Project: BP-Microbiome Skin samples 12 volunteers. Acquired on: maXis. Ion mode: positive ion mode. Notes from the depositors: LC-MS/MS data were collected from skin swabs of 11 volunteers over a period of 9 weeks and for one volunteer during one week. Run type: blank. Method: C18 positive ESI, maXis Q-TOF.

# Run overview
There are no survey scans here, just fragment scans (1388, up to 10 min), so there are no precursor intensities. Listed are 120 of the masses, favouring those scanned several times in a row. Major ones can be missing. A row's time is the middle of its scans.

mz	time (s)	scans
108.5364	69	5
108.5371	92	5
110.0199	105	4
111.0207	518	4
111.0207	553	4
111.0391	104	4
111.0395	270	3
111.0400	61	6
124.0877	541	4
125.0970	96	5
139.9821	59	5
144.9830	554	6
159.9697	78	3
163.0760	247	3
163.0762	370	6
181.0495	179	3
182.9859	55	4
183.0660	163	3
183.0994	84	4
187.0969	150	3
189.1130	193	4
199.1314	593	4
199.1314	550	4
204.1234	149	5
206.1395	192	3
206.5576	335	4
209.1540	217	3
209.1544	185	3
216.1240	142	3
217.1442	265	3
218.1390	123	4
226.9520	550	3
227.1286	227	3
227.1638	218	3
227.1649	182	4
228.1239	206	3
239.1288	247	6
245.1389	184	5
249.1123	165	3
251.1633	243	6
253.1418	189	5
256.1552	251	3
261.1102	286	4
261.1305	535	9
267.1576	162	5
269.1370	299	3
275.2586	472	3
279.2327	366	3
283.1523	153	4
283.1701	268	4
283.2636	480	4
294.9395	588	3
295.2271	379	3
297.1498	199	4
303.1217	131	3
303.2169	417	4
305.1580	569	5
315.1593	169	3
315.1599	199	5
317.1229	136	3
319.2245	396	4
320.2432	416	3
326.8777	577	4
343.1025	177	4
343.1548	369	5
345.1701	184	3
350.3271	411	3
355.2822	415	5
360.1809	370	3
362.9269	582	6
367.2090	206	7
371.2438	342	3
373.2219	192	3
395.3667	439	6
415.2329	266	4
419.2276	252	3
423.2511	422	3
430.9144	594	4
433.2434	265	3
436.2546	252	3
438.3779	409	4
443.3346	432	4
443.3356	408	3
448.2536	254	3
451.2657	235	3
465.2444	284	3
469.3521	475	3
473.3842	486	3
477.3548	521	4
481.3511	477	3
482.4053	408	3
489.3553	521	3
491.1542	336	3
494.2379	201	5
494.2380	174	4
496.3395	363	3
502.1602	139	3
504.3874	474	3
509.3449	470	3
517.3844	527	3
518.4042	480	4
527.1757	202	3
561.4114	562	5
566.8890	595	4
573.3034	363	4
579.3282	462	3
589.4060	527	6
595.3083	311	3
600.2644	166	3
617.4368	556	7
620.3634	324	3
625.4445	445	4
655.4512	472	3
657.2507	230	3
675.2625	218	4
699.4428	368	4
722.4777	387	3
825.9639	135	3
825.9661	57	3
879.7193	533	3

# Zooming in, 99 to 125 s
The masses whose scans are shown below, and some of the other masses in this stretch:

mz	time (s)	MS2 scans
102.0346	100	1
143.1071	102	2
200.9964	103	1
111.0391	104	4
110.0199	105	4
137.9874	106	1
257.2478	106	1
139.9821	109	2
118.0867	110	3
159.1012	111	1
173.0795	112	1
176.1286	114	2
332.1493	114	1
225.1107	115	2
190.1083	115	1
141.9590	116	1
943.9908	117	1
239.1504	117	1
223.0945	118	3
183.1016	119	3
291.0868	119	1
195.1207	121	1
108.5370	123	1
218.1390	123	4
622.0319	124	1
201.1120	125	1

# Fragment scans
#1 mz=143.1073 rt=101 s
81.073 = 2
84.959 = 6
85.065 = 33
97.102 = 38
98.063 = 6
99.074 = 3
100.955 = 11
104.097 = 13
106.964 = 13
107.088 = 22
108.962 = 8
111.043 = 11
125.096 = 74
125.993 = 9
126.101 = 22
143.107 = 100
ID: C8H15O2+; most likely C8H14O2 as [M+H]+. No structure assigned. A better scan would help confirm this. Estimated probability 0.83.
Chance of each structure for C8H14O2 [M+H]+: 0.25 CCCC1CCCC(=O)O1 | 0.09 4,6-dimethyloxepan-2-one, CC1COC(=O)CC(C)C1 | 0.04 4-butyl-2-methylidene-1,3-dioxolane, C=C1OCC(CCCC)O1 | 0.62 something else
Fragment ions: 143.107 = C8H15O2+ (precursor) | 125.096 = C8H13O+ (loss of H2O) | 97.102 = C7H13+ (loss of CH2O2) | 85.065 = C5H9O+ (loss of C3H6O)

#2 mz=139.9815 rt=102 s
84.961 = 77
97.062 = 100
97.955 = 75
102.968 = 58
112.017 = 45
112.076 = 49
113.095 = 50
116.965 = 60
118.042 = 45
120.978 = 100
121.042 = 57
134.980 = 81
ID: Reads as inorganic or metal-containing ion. A better scan would help confirm this. Estimated probability 0.72.

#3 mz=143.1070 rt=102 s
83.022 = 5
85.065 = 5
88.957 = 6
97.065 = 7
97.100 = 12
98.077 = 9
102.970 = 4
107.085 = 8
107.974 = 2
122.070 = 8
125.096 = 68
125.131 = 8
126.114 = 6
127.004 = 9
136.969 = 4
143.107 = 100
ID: C8H15O2+; most likely C8H14O2 as [M+H]+. No structure assigned. Estimated probability 0.89.
Chance of each structure for C8H14O2 [M+H]+: 0.29 CCCC1CCCC(=O)O1 | 0.11 5-ethyl-3,5-dimethyloxolan-2-one, CCC1(C)CC(C)C(=O)O1 | 0.04 4,5,6-trimethyloxan-2-one, CC1CC(=O)OC(C)C1C | 0.04 gamma-Octanolactone, CCCCC1CCC(=O)O1 | 0.52 something else
Fragment ions: 143.107 = C8H15O2+ (precursor) | 125.096 = C8H13O+ (loss of H2O) | 107.085 = C8H11+ (loss of 2 H2O) | 97.100 = C7H13+ (loss of CH2O2) | 97.065 = C6H9O+ (loss of C2H6O) | 85.065 = C5H9O+ (loss of C3H6O)

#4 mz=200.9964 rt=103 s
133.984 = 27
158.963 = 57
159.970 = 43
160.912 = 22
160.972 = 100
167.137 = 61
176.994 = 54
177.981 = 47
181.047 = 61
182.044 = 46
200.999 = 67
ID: Tentative composition C6H5N2O4S+. Another ion of the same compound would help confirm this. Some main peaks are unassigned, so the spectrum may be mixed.

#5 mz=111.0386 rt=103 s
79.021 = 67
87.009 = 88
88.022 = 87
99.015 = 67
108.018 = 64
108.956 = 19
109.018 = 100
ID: No confident match or formula.

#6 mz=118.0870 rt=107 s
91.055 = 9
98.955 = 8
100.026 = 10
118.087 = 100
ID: The ion is C5H12NO2+. A better scan would help confirm this.

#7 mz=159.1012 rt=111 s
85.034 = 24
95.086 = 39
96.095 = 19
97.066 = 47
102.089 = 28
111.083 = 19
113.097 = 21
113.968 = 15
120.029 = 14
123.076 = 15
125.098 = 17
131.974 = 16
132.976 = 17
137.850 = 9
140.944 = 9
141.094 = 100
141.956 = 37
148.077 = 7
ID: Tentative composition C8H15O3+.

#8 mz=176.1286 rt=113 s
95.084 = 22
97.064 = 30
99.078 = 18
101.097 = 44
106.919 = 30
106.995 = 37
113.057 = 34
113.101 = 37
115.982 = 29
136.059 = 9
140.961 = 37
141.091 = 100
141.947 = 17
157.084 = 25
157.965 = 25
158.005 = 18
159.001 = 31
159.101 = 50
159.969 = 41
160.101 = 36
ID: The ion is C8H18NO3+. Some main peaks are unassigned, so the spectrum may be mixed.

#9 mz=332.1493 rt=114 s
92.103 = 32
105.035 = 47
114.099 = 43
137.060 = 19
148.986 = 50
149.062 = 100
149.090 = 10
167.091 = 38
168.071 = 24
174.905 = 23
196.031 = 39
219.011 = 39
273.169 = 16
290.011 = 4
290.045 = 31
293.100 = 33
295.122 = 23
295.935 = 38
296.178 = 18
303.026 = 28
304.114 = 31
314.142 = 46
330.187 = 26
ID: Tentative composition C18H22NO5+. A better scan would help confirm this. Some main peaks are unassigned, so the spectrum may be mixed.

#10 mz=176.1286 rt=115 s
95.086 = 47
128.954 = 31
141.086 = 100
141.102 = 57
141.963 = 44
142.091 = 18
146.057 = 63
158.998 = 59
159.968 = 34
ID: Tentative composition C8H18NO3+. Some main peaks are unassigned, so the spectrum may be mixed.

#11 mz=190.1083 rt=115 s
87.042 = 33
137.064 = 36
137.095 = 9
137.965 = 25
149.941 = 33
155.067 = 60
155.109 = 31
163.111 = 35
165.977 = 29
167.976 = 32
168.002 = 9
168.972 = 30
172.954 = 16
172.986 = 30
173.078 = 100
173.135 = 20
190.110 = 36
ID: Tentative composition C8H16NO4+. A better scan would help confirm this. Some main peaks are unassigned, so the spectrum may be mixed.

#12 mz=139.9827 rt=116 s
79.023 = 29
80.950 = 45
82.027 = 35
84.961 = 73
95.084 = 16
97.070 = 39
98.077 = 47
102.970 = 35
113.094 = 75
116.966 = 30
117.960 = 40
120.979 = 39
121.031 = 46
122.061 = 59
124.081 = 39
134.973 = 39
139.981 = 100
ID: Reads as inorganic or metal-containing ion. A better scan would help confirm this. Estimated probability 0.77.

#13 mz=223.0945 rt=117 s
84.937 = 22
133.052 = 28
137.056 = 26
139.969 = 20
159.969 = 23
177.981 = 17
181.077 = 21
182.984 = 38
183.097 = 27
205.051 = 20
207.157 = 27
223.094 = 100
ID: The ion is C10H16NaO4+. Another ion of the same compound would help confirm this. Some main peaks are unassigned, so the spectrum may be mixed.

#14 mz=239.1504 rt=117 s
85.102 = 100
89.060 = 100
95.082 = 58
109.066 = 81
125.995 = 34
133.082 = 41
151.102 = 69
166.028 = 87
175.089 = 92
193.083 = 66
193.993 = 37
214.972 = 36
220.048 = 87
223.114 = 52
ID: The ion is C10H23O6+. A better scan would help confirm this.

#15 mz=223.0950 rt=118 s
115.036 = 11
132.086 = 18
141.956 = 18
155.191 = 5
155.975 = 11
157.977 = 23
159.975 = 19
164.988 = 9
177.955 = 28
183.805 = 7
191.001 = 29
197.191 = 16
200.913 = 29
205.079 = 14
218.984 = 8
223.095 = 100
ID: The ion is C10H16NaO4+. Another ion of the same compound would help confirm this. Some main peaks are unassigned, so the spectrum may be mixed.

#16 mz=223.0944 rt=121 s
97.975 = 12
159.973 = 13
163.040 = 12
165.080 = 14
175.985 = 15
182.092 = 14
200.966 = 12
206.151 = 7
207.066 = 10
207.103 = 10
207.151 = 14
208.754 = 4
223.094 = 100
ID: The ion is C10H16NaO4+. Another ion of the same compound would help confirm this.

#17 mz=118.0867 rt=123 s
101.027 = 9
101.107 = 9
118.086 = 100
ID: Tentative composition C5H12NO2+. A better scan would help confirm this.

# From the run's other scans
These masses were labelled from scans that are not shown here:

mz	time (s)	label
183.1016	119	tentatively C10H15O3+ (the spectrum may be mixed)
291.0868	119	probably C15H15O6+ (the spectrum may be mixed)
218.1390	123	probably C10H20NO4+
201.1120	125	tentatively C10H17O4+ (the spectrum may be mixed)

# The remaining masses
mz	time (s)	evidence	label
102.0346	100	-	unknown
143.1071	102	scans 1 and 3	probably C8H14O2 [M+H]+
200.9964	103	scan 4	tentatively C6H5N2O4S+ (the spectrum may be mixed)
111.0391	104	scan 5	unknown
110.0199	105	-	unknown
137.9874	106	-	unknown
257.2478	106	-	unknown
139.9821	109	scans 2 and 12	probably an inorganic or metal-containing ion
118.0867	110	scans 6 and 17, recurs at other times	probably C5H12NO2+ (perhaps background, or a peak's tail)
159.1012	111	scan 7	tentatively C8H15O3+
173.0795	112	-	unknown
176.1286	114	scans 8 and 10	probably C8H18NO3+ (the spectrum may be mixed)
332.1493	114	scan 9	tentatively C18H22NO5+ (the spectrum may be mixed)
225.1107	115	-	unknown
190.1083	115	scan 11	tentatively C8H16NO4+ (the spectrum may be mixed)
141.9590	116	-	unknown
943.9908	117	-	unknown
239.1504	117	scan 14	probably C10H23O6+
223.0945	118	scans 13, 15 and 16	probably C10H16NaO4+ (the spectrum may be mixed)
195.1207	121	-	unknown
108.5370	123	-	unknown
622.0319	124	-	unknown